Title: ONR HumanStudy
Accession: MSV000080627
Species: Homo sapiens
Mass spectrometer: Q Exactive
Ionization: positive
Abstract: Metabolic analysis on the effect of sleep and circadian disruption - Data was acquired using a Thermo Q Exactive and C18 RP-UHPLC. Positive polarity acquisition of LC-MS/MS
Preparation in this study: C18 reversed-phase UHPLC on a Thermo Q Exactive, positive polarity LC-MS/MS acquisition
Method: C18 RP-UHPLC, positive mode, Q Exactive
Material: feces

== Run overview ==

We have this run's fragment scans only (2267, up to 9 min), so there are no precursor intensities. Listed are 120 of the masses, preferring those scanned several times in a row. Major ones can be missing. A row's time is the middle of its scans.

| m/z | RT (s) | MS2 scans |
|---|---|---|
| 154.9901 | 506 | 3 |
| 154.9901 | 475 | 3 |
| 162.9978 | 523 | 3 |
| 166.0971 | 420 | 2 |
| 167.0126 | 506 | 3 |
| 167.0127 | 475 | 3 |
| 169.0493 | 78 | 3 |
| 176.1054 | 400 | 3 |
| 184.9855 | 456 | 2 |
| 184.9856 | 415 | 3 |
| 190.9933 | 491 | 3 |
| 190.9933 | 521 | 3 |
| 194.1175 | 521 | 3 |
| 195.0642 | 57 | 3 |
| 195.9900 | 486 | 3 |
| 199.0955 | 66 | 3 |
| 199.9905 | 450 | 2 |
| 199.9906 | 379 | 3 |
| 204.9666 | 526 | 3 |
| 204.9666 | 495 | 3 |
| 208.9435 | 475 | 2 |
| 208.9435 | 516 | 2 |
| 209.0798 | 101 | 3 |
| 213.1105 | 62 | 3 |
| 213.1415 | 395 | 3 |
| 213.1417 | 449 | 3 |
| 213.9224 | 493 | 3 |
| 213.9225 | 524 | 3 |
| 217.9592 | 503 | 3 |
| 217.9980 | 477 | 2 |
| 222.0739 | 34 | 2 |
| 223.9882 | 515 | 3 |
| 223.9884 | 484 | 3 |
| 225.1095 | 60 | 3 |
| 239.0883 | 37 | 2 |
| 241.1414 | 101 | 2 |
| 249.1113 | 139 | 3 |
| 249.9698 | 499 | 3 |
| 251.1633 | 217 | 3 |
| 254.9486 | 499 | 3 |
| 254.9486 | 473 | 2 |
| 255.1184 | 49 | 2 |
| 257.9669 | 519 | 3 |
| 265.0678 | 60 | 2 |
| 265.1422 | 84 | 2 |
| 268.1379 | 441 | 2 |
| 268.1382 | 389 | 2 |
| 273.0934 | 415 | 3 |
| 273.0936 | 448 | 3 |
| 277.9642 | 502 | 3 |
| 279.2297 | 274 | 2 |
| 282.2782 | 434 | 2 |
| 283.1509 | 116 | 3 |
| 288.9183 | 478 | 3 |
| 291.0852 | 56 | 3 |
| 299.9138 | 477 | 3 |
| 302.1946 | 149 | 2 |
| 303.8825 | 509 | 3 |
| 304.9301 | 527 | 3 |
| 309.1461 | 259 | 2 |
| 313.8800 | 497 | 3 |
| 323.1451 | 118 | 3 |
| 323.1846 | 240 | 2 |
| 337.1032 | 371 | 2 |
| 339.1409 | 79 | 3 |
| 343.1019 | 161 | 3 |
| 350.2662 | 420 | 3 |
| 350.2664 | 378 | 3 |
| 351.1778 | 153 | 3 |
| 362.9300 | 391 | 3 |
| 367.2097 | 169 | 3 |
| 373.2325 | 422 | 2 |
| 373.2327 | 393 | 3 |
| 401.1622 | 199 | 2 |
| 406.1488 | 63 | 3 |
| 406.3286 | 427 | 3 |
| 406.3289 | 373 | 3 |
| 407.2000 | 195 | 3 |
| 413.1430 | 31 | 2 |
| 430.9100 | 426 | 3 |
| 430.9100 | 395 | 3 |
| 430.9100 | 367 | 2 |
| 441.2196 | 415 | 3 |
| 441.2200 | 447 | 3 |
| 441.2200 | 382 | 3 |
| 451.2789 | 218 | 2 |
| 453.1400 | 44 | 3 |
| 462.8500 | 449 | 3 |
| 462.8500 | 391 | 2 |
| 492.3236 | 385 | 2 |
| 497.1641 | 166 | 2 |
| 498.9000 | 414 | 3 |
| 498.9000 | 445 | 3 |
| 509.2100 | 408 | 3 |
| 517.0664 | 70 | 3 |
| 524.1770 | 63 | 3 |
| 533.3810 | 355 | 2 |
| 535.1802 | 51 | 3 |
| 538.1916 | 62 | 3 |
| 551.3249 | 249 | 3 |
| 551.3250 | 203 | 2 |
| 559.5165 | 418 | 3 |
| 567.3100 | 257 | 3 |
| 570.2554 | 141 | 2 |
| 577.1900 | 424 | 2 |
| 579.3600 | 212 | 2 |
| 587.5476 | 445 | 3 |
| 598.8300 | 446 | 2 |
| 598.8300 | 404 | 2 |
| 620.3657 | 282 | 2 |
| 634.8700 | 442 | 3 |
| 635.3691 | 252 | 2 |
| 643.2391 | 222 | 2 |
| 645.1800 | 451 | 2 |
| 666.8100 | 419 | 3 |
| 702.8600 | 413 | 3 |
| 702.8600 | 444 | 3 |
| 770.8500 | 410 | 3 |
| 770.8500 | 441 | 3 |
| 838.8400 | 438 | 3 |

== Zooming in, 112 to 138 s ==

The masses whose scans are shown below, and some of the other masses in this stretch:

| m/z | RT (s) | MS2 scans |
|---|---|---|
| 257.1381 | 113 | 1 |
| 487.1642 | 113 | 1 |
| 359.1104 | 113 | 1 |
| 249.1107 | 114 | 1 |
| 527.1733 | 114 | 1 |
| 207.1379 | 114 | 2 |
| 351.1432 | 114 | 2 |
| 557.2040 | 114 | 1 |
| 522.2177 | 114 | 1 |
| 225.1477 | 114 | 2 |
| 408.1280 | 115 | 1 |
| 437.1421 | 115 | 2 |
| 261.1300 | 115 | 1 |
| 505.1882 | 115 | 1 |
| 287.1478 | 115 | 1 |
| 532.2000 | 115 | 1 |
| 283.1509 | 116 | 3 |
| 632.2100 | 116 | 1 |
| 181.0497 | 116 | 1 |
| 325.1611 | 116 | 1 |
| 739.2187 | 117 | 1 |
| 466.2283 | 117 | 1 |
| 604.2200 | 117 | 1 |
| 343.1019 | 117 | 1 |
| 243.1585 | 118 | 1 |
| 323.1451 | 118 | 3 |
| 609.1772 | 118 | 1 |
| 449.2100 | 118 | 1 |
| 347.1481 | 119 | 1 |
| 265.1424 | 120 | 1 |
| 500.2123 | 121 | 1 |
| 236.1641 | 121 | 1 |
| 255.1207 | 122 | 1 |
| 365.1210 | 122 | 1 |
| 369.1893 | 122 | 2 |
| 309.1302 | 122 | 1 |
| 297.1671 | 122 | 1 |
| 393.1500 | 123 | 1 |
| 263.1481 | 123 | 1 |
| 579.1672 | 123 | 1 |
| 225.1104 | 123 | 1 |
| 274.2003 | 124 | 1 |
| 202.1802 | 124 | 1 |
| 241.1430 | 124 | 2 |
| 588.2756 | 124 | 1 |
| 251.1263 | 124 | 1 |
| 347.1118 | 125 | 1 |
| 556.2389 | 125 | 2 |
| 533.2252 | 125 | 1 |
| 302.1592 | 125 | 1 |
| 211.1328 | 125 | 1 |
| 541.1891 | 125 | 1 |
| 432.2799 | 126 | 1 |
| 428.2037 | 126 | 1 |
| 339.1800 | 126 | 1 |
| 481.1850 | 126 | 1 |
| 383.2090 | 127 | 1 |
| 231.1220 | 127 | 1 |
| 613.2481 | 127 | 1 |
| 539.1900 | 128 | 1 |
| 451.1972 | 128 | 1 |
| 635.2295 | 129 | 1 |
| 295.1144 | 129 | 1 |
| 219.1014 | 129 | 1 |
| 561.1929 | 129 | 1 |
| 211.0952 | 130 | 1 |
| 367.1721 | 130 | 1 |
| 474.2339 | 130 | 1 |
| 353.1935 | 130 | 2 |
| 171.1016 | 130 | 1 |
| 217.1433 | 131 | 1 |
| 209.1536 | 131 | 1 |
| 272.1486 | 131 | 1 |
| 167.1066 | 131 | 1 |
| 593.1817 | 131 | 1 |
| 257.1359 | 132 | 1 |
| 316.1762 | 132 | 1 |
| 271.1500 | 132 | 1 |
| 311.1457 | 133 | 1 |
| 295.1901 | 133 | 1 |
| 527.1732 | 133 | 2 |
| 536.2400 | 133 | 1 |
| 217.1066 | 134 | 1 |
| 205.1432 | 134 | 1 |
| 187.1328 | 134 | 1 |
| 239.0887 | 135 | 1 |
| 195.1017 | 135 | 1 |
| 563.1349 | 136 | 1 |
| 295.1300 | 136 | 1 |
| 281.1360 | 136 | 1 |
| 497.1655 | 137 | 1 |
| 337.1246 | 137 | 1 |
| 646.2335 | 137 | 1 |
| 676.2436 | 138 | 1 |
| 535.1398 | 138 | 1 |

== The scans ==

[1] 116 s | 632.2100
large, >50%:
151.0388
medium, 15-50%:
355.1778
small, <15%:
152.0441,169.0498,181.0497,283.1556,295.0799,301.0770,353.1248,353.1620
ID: Formula candidates: C34H34NO11+ 0.10. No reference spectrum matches.

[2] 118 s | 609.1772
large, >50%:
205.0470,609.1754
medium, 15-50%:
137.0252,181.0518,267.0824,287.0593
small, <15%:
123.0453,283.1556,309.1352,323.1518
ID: C26H34NaO15+; most likely C26H34O15 as [M+Na]+. No structure assigned. Estimated probability 0.71.
Structure candidates for C26H34O15 [M+Na]+, most likely first: COc1cc(C(=O)OCC2OC(Oc3c(OC)cc(C(O)C(O)CO)cc3OC)C(O)C(O)C2O)cc(OC)c1O (in silico) (0.12); COc1cc(C(=O)OCC2OC(OC(CO)C(O)c3cc(OC)c(O)c(OC)c3)C(O)C(O)C2O)cc(OC)c1O (0.04); not listed (0.84)
Peak formulas, by exact mass: m/z 205.0470 C9H10NaO4+; m/z 283.1556 C15H23O5+; m/z 287.0593 C8H15O11+; m/z 309.1352 C16H21O6+; m/z 609.1754 C26H34NaO15+ (precursor)

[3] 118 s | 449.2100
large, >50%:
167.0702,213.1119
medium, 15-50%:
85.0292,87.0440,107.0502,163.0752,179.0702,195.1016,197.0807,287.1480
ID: By mass alone: 107.0502 C7H7O+, 87.0440 C4H7O2+, 85.0292 C4H5O2+. Formula: undetermined. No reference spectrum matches.

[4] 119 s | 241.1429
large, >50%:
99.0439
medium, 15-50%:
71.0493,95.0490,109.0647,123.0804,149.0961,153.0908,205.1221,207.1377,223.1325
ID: C13H21O4+; most likely C13H20O4 as [M+H]+. No structure assigned. Estimated probability 0.83.
Peak formulas, by exact mass: m/z 71.0493 C4H7O+ (loss of C9H14O3); m/z 95.0490 C6H7O+ (loss of C7H14O3); m/z 99.0439 C5H7O2+ (loss of C8H14O2); m/z 109.0647 C7H9O+ (loss of C6H12O3); m/z 149.0961 C10H13O+ (loss of C3H8O3); m/z 153.0908 C9H13O2+ (loss of C4H8O2); m/z 205.1221 C13H17O2+ (loss of 2 H2O); m/z 223.1325 C13H19O3+ (loss of H2O)

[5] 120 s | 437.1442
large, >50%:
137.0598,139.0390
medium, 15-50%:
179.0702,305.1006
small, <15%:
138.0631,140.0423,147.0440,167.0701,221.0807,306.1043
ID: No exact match. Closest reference: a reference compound, OCC1OC(Oc2cc(O)c3c(c2)OC(c2ccc(O)c(O)c2)C(O)C3)C(O)C1O ([M+H]+ 423.1286), shifted by +14.0157 (+CH2). So [M+H]+ of C21H24O10. Probably one more CH2 (methylated form or homolog); the site is not known.
Peak formulas, by exact mass: m/z 137.0598 C8H9O2+; m/z 139.0390 C7H7O3+; m/z 147.0440 C9H7O2+; m/z 167.0701 C9H11O3+; m/z 179.0702 C10H11O3+; m/z 221.0807 C12H13O4+; m/z 305.1006 C16H17O6+ (loss of C5H8O4)

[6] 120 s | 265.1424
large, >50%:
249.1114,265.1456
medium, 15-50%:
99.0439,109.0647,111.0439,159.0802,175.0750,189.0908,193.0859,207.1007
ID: The ion is C15H21O4+. A better scan would help confirm this. Estimated probability 0.98.
Peak formulas, by exact mass: m/z 99.0439 C5H7O2+ (loss of C10H14O2); m/z 109.0647 C7H9O+ (loss of C8H12O3); m/z 111.0439 C6H7O2+ (loss of C9H14O2); m/z 159.0802 C11H11O+ (loss of C4H10O3); m/z 175.0750 C11H11O2+ (loss of C4H10O2); m/z 189.0908 C12H13O2+ (loss of C3H8O2); m/z 193.0859 C11H13O3+ (loss of C4H8O); m/z 207.1007 C12H15O3+ (loss of C3H6O); m/z 249.1114 C14H17O4+ (loss of CH4); m/z 265.1456 C15H21O4+ (precursor)

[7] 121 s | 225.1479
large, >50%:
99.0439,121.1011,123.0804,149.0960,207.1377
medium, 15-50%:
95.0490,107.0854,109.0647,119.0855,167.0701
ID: The ion is C13H21O3+. Estimated probability 1.00.
Peak formulas, by exact mass: m/z 95.0490 C6H7O+ (loss of C7H14O2); m/z 99.0439 C5H7O2+ (loss of C8H14O); m/z 107.0854 C8H11+ (loss of C5H10O3); m/z 109.0647 C7H9O+ (loss of C6H12O2); m/z 119.0855 C9H11+ (loss of C4H10O3); m/z 121.1011 C9H13+ (loss of C4H8O3); m/z 149.0960 C10H13O+ (loss of C3H8O2); m/z 167.0701 C9H11O3+ (loss of C4H10); m/z 207.1377 C13H19O2+ (loss of H2O)

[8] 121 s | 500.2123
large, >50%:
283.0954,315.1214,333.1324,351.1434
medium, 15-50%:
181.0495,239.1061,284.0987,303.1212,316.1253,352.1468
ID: C23H34NO11+; most likely C23H30O11 as [M+NH4]+. No structure assigned. Estimated probability 0.95.
Peak formulas, by exact mass: m/z 181.0495 C9H9O4+; m/z 239.1061 C16H15O2+; m/z 303.1212 C17H19O5+ (loss of C6H15NO6); m/z 333.1324 C18H21O6+ (loss of C5H13NO5); m/z 351.1434 C18H23O7+ (loss of C5H11NO4)

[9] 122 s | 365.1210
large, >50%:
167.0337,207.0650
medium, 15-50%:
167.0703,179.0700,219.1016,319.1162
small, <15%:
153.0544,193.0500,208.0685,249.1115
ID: Best ion formula, uncertain: C18H21O8+. Estimated probability 0.63.
Peak formulas, by exact mass: m/z 153.0544 C8H9O3+; m/z 167.0337 C8H7O4+ (loss of C10H14O4); m/z 167.0703 C9H11O3+ (loss of C9H10O5); m/z 179.0700 C10H11O3+ (loss of C8H10O5); m/z 193.0500 C10H9O4+ (loss of C8H12O4); m/z 207.0650 C11H11O4+ (loss of C7H10O4); m/z 219.1016 C13H15O3+ (loss of C5H6O5); m/z 249.1115 C14H17O4+ (loss of C4H4O4); m/z 319.1162 C17H19O6+ (loss of CH2O2)

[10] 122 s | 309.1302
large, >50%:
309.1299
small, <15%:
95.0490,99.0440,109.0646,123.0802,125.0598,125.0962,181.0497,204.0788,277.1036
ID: C14H22NaO6+; most likely C14H22O6 as [M+Na]+. No structure assigned. Estimated probability 0.75.
Peak formulas, by exact mass: m/z 95.0490 C6H7O+; m/z 99.0440 C5H7O2+; m/z 109.0646 C7H9O+; m/z 125.0598 C7H9O2+ (loss of C7H13NaO4); m/z 181.0497 C9H9O4+; m/z 277.1036 C13H18NaO5+ (loss of CH4O); m/z 309.1299 C14H22NaO6+ (precursor)

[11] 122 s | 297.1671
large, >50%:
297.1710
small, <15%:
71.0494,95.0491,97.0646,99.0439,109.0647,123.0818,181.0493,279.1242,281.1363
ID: Formula: undetermined. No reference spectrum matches.

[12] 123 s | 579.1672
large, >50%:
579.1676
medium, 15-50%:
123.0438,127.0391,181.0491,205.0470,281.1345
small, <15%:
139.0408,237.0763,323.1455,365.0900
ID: C25H32NaO14+; most likely C25H32O14 as [M+Na]+. No structure assigned. A better scan would help confirm this. Estimated probability 0.90.
Peak formulas, by exact mass: m/z 123.0438 C7H7O2+; m/z 127.0391 C6H7O3+; m/z 181.0491 C9H9O4+; m/z 205.0470 C9H10NaO4+; m/z 237.0763 C12H13O5+; m/z 365.0900 C10H21O14+; m/z 579.1676 C25H32NaO14+ (precursor)

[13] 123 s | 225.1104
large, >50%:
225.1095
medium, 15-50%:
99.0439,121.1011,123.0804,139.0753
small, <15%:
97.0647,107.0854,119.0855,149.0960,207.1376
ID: By mass alone: 121.1011 C9H13+, 119.0855 C9H11+, 107.0854 C8H11+. Formula: undetermined. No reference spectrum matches.

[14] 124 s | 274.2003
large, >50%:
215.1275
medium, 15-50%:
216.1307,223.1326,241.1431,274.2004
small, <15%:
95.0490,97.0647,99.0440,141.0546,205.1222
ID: C14H28NO4+; most likely C14H28NO4 as [M]+. No structure assigned. Estimated probability 0.80.
Structure candidates for C14H28NO4 [M]+, most likely first: 2-(8-carboxyoctanoyloxy)ethyl-trimethylazanium, C[N+](C)(C)CCOC(=O)CCCCCCCC(=O)O (in silico) (0.11); not listed (0.89)
Peak formulas, by exact mass: m/z 95.0490 C6H7O+; m/z 97.0647 C6H9O+ (loss of C8H19NO3); m/z 99.0440 C5H7O2+ (loss of C9H21NO2); m/z 141.0546 C7H9O3+; m/z 215.1275 C11H19O4+ (loss of C3H9N); m/z 274.2004 C14H28NO4+ (precursor)

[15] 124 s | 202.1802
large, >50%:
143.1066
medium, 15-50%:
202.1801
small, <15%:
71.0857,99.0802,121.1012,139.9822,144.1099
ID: Tentatively Hexanoylcholine, CCCCCC(=O)OCC[N+](C)(C)C (C11H24NO2, [M]+). Estimated probability 0.51. Class: Organonitrogen compounds.
Structure candidates for C11H24NO2 [M]+, most likely first: Hexanoylcholine, CCCCCC(=O)OCC[N+](C)(C)C (0.51); not listed (0.49)
Peak formulas, by exact mass: m/z 143.1066 C8H15O2+ (loss of C3H9N); m/z 202.1801 C11H24NO2+ (precursor)

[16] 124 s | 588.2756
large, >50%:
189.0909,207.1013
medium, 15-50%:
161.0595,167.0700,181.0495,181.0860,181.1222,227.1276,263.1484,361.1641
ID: Formula: undetermined. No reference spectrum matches.

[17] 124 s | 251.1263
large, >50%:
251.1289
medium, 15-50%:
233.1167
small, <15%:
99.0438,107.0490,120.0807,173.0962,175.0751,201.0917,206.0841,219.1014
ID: Precursor loses H2O to 233.1167, CH4O to 219.1014. By mass alone: 120.0807 C8H10N+. Commonly read as 120.0807 (phenylalanine immonium), though other structures fit. Formula: undetermined. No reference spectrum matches.

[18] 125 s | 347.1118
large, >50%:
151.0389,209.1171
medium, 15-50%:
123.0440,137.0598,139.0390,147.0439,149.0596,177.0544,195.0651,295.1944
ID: C18H19O7+; most likely C18H18O7 as [M+H]+. No structure assigned. Estimated probability 0.75.
Peak formulas, by exact mass: m/z 123.0440 C7H7O2+; m/z 137.0598 C8H9O2+; m/z 139.0390 C7H7O3+; m/z 147.0439 C9H7O2+; m/z 149.0596 C9H9O2+ (loss of C9H10O5); m/z 151.0389 C8H7O3+ (loss of C10H12O4); m/z 177.0544 C10H9O3+ (loss of C8H10O4); m/z 195.0651 C10H11O4+ (loss of C8H8O3)

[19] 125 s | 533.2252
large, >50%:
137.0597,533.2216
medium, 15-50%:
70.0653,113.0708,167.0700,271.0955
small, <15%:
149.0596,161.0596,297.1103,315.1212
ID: By mass alone: 113.0708 C5H9N2O+, 70.0653 C4H8N+. Commonly read as 70.0653 (proline immonium), though other structures fit. Formula: undetermined. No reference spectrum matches.

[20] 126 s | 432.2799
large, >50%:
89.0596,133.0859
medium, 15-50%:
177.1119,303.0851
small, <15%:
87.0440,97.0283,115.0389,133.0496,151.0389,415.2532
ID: Likely Nonaethylene glycol, OCCOCCOCCOCCOCCOCCOCCOCCOCCO (C18H38O10, [M+NH4]+). Estimated probability 0.83. Class: Organooxygen compounds.
Structure candidates for C18H38O10 [M+NH4]+, most likely first: Nonaethylene glycol, OCCOCCOCCOCCOCCOCCOCCOCCOCCO (0.83); not listed (0.17)
Peak formulas, by exact mass: m/z 87.0440 C4H7O2+; m/z 89.0596 C4H9O2+; m/z 97.0283 C5H5O2+; m/z 115.0389 C5H7O3+; m/z 133.0496 C5H9O4+; m/z 133.0859 C6H13O3+; m/z 151.0389 C8H7O3+; m/z 177.1119 C8H17O4+; m/z 415.2532 C18H39O10+ (loss of NH3)

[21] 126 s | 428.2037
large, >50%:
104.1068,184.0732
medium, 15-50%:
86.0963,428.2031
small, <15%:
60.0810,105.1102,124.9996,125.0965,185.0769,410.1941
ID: Probably LPC 9:1;O2, C17H34NO9P, as [M+H]+. Estimated probability 0.78.
Peak formulas, by exact mass: m/z 86.0963 C5H12N+; m/z 104.1068 C5H14NO+; m/z 124.9996 C2H6O4P+; m/z 184.0732 C5H15NO4P+; m/z 410.1941 C17H33NO8P+ (loss of H2O); m/z 428.2031 C17H35NO9P+ (precursor)

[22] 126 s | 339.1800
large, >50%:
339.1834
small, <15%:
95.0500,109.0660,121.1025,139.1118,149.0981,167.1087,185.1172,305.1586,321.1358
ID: By mass alone: 109.0660 C7H9O+, 95.0500 C6H7O+. Formula: undetermined. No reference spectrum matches.

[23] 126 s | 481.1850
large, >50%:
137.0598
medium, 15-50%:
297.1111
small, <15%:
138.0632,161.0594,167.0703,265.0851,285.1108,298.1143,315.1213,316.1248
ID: Best ion formula, uncertain: C27H29O8+. Estimated probability 0.86.
Peak formulas, by exact mass: m/z 137.0598 C8H9O2+; m/z 265.0851 C17H13O3+; m/z 285.1108 C17H17O4+ (loss of C10H12O4); m/z 297.1111 C18H17O4+ (loss of C9H12O4); m/z 315.1213 C18H19O5+ (loss of C9H10O3)

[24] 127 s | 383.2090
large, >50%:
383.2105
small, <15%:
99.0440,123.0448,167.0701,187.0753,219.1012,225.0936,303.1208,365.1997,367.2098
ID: Precursor loses H2O to 365.1997. By mass alone: 123.0448 C7H7O2+. Formula: undetermined. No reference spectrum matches.

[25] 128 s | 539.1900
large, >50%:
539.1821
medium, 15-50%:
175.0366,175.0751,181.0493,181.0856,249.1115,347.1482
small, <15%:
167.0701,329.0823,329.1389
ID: Formula: undetermined. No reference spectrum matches.

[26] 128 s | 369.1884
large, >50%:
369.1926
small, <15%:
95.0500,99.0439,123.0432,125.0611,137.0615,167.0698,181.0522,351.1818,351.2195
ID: By mass alone: 95.0500 C6H7O+. Formula: undetermined. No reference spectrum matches.

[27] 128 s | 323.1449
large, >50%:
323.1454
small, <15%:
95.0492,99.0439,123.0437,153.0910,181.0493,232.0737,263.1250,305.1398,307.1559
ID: C15H24NaO6+; most likely C15H24O6 as [M+Na]+. No structure assigned. A better scan would help confirm this. Estimated probability 0.78.
Peak formulas, by exact mass: m/z 95.0492 C6H7O+; m/z 99.0439 C5H7O2+; m/z 123.0437 C7H7O2+; m/z 153.0910 C9H13O2+ (loss of C6H11NaO4); m/z 181.0493 C9H9O4+; m/z 263.1250 C13H20NaO4+ (loss of C2H4O2); m/z 323.1454 C15H24NaO6+ (precursor)

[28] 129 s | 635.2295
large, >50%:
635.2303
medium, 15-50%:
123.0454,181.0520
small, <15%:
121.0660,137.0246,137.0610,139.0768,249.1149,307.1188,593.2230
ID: Precursor loses C2H2O to 593.2230. By mass alone: 121.0660 C8H9O+. Formula: undetermined. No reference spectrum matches.

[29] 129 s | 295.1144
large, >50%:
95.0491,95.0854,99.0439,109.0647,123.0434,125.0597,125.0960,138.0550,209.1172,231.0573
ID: By mass alone: 95.0854 C7H11+. Formula: undetermined. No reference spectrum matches.

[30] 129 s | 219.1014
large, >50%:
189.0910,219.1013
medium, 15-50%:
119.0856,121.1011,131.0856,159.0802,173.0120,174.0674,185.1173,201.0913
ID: The ion is C13H15O3+. Estimated probability 0.99.
Structure candidates, most likely first: CC(=O)c1ccc2c(c1)C=CC(C)(CO)O2 as [M+H]+ (0.08); CC(=O)c1ccc2c(c1)C(O)C(C(C)(C)O)O2 as [M+H-H2O]+ (0.06); not listed (0.86)
Peak formulas, by exact mass: m/z 119.0856 C9H11+ (loss of C4H4O3); m/z 121.1011 C9H13+ (loss of C4H2O3); m/z 131.0856 C10H11+ (loss of C3H4O3); m/z 159.0802 C11H11O+ (loss of C2H4O2); m/z 189.0910 C12H13O2+ (loss of CH2O); m/z 201.0913 C13H13O2+ (loss of H2O); m/z 219.1013 C13H15O3+ (precursor)

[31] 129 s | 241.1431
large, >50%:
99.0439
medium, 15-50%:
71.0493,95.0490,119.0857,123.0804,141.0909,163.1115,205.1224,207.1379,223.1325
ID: C13H21O4+; most likely C13H20O4 as [M+H]+. No structure assigned. Estimated probability 0.81.
Peak formulas, by exact mass: m/z 71.0493 C4H7O+ (loss of C9H14O3); m/z 95.0490 C6H7O+ (loss of C7H14O3); m/z 99.0439 C5H7O2+ (loss of C8H14O2); m/z 119.0857 C9H11+ (loss of C4H10O4); m/z 141.0909 C8H13O2+ (loss of C5H8O2); m/z 163.1115 C11H15O+ (loss of C2H6O3); m/z 205.1224 C13H17O2+ (loss of 2 H2O); m/z 223.1325 C13H19O3+ (loss of H2O)

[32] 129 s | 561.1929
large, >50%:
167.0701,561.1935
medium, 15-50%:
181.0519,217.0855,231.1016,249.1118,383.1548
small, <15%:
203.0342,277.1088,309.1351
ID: C26H34NaO12+; most likely C26H34O12 as [M+Na]+. No structure assigned. A better scan would help confirm this. Estimated probability 0.81.
Peak formulas, by exact mass: m/z 167.0701 C9H11O3+; m/z 203.0342 C11H7O4+; m/z 217.0855 C13H13O3+; m/z 231.1016 C14H15O3+; m/z 249.1118 C14H17O4+; m/z 277.1088 C15H17O5+; m/z 309.1351 C16H21O6+; m/z 561.1935 C26H34NaO12+ (precursor)

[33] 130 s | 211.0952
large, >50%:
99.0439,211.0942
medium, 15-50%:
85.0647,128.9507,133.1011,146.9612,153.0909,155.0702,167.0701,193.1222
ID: By mass alone: 133.1011 C10H13+. Formula: undetermined. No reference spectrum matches.

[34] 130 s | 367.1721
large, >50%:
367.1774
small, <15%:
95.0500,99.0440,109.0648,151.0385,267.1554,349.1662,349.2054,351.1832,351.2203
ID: By mass alone: 95.0500 C6H7O+. Formula: undetermined. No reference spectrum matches.

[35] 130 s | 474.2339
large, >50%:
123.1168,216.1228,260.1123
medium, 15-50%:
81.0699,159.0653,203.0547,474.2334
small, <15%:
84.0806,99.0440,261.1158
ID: Best ion formula, uncertain: C22H36NO10+. Estimated probability 0.70.
Peak formulas, by exact mass: m/z 81.0699 C6H9+; m/z 84.0806 C5H10N+; m/z 99.0440 C5H7O2+; m/z 123.1168 C9H15+; m/z 159.0653 C7H11O4+; m/z 203.0547 C8H11O6+; m/z 216.1228 C10H18NO4+; m/z 260.1123 C11H18NO6+; m/z 474.2334 C22H36NO10+ (precursor)

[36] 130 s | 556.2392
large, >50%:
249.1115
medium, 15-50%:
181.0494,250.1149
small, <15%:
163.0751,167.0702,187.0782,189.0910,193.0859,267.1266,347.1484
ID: Elutes with scan 32, and together they fit one molecule, C26H34O12, as [M+Na]+ there and [M+NH4]+ here. So this ion is probably C26H38NO12+.
Peak formulas, by exact mass: m/z 163.0751 C10H11O2+; m/z 181.0494 C9H9O4+; m/z 189.0910 C12H13O2+; m/z 193.0859 C11H13O3+; m/z 249.1115 C14H17O4+

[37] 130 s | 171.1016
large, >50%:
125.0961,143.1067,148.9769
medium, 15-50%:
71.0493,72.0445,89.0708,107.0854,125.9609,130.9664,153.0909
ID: Best ion formula, uncertain: C9H15O3+. This ion alone may not settle the call. Estimated probability 0.71.
Peak formulas, by exact mass: m/z 71.0493 C4H7O+ (loss of C5H8O2); m/z 107.0854 C8H11+ (loss of CH2O2 + H2O); m/z 143.1067 C8H15O2+ (loss of CO); m/z 153.0909 C9H13O2+ (loss of H2O)

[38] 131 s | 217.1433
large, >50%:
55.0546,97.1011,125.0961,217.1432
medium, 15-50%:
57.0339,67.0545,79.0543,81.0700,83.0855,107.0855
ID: A weak lead: MG 8:0;O, C11H22O5, [M+H-H2O]+. Estimated probability 0.76.
Peak formulas, by exact mass: m/z 55.0546 C4H7+ (loss of C7H14O4); m/z 57.0339 C3H5O+ (loss of C8H16O3); m/z 67.0545 C5H7+ (loss of C6H14O4); m/z 79.0543 C6H7+; m/z 81.0700 C6H9+ (loss of C5H12O4); m/z 83.0855 C6H11+ (loss of C5H10O4); m/z 97.1011 C7H13+ (loss of C4H8O4); m/z 107.0855 C8H11+; m/z 217.1432 C11H21O4+ (precursor)

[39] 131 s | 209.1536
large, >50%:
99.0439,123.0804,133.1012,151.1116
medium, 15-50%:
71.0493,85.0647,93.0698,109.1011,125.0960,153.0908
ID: The ion is C13H21O2+. Estimated probability 1.00.
Peak formulas, by exact mass: m/z 71.0493 C4H7O+ (loss of C9H14O); m/z 85.0647 C5H9O+ (loss of C8H12O); m/z 93.0698 C7H9+ (loss of C6H12O2); m/z 99.0439 C5H7O2+ (loss of C8H14); m/z 109.1011 C8H13+ (loss of C5H8O2); m/z 133.1012 C10H13+ (loss of C3H8O2); m/z 151.1116 C10H15O+ (loss of C3H6O); m/z 153.0908 C9H13O2+ (loss of C4H8)

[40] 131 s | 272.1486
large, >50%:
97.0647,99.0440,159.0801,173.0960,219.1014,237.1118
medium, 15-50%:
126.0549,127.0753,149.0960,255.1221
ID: Best ion formula, uncertain: C13H22NO5+. Estimated probability 0.78.
Peak formulas, by exact mass: m/z 97.0647 C6H9O+ (loss of C7H13NO4); m/z 99.0440 C5H7O2+ (loss of C8H15NO3); m/z 127.0753 C7H11O2+ (loss of C6H11NO3); m/z 149.0960 C10H13O+ (loss of C3H9NO4); m/z 159.0801 C11H11O+; m/z 173.0960 C12H13O+; m/z 219.1014 C13H15O3+ (loss of 2 H2O + NH3); m/z 237.1118 C13H17O4+ (loss of H2O + NH3); m/z 255.1221 C13H19O5+ (loss of NH3)

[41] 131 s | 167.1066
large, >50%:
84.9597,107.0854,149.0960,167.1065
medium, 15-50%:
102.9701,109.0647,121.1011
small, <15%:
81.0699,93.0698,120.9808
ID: The ion is C10H15O2+. Estimated probability 1.00.
Peak formulas, by exact mass: m/z 81.0699 C6H9+ (loss of C4H6O2); m/z 93.0698 C7H9+ (loss of C3H6O2); m/z 107.0854 C8H11+ (loss of C2H4O2); m/z 109.0647 C7H9O+ (loss of C3H6O); m/z 121.1011 C9H13+ (loss of CH2O2); m/z 149.0960 C10H13O+ (loss of H2O); m/z 167.1065 C10H15O2+ (precursor)

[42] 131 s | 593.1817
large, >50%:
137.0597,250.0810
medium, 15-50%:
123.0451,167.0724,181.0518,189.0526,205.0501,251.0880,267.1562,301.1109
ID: C26H34NaO14+; most likely C26H34O14 as [M+Na]+. No structure assigned. Estimated probability 0.88.
Peak formulas, by exact mass: m/z 123.0451 C7H7O2+; m/z 137.0597 C8H9O2+; m/z 189.0526 C9H10NaO3+; m/z 205.0501 C11H9O4+; m/z 251.0880 C11H16NaO5+; m/z 267.1562 C13H24NaO4+; m/z 301.1109 C10H21O10+

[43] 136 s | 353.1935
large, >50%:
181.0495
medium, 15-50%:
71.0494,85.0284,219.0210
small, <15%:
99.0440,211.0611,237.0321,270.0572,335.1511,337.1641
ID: By mass alone: 85.0284 C4H5O2+. Formula: undetermined. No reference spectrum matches.

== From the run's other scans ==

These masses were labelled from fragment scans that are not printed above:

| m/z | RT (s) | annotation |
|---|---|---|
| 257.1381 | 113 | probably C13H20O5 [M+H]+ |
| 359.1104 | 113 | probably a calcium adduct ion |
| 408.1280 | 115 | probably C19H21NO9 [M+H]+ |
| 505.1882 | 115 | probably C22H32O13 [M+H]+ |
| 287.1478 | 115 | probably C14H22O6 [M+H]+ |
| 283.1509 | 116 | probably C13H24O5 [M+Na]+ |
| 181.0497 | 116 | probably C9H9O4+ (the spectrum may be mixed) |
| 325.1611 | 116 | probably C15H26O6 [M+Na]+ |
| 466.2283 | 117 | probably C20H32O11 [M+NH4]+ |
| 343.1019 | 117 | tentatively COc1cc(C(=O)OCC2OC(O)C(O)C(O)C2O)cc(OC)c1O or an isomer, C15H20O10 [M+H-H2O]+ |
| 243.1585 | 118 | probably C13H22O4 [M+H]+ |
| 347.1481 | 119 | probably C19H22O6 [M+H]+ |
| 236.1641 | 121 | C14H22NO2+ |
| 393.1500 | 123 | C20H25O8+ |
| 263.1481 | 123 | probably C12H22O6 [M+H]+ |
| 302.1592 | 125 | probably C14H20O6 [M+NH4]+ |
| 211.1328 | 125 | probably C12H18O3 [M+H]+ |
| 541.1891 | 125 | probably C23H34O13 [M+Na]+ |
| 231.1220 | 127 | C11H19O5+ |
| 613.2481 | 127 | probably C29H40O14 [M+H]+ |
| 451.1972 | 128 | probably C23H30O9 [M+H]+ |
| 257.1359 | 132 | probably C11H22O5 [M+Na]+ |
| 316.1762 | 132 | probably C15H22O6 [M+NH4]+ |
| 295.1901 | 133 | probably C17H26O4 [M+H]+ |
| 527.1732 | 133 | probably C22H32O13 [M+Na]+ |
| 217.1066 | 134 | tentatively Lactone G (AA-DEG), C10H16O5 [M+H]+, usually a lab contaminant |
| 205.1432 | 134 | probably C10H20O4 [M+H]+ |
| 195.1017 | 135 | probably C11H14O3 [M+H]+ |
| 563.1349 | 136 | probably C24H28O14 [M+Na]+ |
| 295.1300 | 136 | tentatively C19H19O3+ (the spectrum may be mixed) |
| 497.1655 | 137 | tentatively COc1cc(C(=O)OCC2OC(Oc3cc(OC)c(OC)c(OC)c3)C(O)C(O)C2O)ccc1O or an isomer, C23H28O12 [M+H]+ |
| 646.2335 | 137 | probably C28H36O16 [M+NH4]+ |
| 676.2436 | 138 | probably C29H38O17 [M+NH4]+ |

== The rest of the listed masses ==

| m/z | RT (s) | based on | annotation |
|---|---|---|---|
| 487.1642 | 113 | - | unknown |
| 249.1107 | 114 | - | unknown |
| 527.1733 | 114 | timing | probably [M+Na]+ of the molecule that gives 505.1882 (C22H32O13) |
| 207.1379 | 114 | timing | probably [M+H-2H2O]+ of the molecule that gives 243.1585 (C13H22O4) |
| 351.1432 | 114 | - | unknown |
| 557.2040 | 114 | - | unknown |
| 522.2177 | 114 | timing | probably [M+NH4]+ of the molecule that gives 505.1882 (C22H32O13) |
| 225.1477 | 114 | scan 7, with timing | probably [M+H-H2O]+ of the molecule that gives 243.1585 (C13H22O4) |
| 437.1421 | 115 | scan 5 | probably C21H24O10 [M+H]+ |
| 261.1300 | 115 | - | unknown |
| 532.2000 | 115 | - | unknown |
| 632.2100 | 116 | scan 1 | unknown |
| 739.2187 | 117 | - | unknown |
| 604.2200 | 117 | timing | probably [M+NH4]+ of the molecule that gives 609.1772 (C26H34O15) |
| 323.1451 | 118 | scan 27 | probably C15H24O6 [M+Na]+ |
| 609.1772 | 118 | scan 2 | probably C26H34O15 [M+Na]+ |
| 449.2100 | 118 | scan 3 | unknown |
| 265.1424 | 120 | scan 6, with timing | probably C15H21O4+, though it may just be [M+Na]+ of the molecule that gives 243.1585 (C13H22O4) |
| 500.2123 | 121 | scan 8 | probably C23H30O11 [M+NH4]+ |
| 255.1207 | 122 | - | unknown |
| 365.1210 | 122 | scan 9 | tentatively C18H21O8+ |
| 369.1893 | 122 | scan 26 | unknown |
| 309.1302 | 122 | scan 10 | probably C14H22O6 [M+Na]+ |
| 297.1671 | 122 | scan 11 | unknown |
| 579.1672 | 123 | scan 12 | probably C25H32O14 [M+Na]+ |
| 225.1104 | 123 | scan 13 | unknown |
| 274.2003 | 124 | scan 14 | probably C14H28NO4 [M]+ |
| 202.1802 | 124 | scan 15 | tentatively Hexanoylcholine, C11H24NO2 [M]+ |
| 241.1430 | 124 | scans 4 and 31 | probably C13H20O4 [M+H]+ |
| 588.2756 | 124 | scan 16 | unknown |
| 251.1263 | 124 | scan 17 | unknown |
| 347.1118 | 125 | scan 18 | probably C18H18O7 [M+H]+ |
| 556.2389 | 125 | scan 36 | probably C26H34O12 [M+NH4]+ |
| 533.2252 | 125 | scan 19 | unknown |
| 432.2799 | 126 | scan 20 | likely Nonaethylene glycol, C18H38O10 [M+NH4]+, usually a lab contaminant |
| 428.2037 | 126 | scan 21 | likely LPC 9:1;O2, C17H34NO9P [M+H]+ |
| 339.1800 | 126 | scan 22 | unknown |
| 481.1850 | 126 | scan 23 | tentatively C27H29O8+ |
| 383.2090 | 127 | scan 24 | unknown |
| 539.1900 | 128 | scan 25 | unknown |
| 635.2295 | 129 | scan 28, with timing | probably [M+Na]+ of the molecule that gives 613.2481 (C29H40O14) |
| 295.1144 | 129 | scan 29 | unknown |
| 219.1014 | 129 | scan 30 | C13H15O3+ |
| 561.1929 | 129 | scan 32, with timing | probably [M+Na]+ of the molecule that gives 556.2389 (C26H34O12) |
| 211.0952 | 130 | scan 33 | unknown |
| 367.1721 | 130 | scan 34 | unknown |
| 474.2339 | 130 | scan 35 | tentatively C22H36NO10+ |
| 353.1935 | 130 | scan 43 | unknown |
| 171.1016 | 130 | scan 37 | tentatively C9H15O3+ |
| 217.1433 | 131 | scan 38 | tentatively MG 8:0;O, C11H22O5 [M+H-H2O]+ |
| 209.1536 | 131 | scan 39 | C13H21O2+ |
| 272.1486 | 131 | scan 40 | tentatively C13H22NO5+ |
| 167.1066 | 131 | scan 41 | C10H15O2+ |
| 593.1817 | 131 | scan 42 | probably C26H34O14 [M+Na]+ |
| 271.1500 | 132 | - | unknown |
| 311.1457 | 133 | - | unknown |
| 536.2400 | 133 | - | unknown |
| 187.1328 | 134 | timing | probably [M+H-H2O]+ of the molecule that gives 205.1432 (C10H20O4) |
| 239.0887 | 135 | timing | probably [M+Na]+ of the molecule that gives 217.1066 (tentatively Lactone G (AA-DEG)), usually a lab contaminant |
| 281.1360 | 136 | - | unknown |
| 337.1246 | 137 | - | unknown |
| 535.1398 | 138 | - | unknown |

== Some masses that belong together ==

- At 115 s, 3 masses probably come from one molecule, C22H32O13: 505.1882 [M+H]+, 527.1733 [M+Na]+ and 522.2177 [M+NH4]+.
- At 118 s, 3 masses probably come from one molecule, C13H22O4: 243.1585 [M+H]+, 225.1477 [M+H-H2O]+ and 207.1379 [M+H-2H2O]+.
- At 118 s, 2 masses probably come from one molecule, C26H34O15: 609.1772 [M+Na]+ and 604.2200 [M+NH4]+.
- At 125 s, 2 masses probably come from one molecule, C26H34O12: 556.2389 [M+NH4]+ and 561.1929 [M+Na]+.
- At 127 s, 2 masses probably come from one molecule, C29H40O14: 613.2481 [M+H]+ and 635.2295 [M+Na]+.
- At 134 s, 2 masses probably come from one molecule, tentatively Lactone G (AA-DEG) (C10H16O5), usually a lab contaminant: 217.1066 [M+H]+ and 239.0887 [M+Na]+.
- At 134 s, 2 masses probably come from one molecule, C10H20O4: 205.1432 [M+H]+ and 187.1328 [M+H-H2O]+.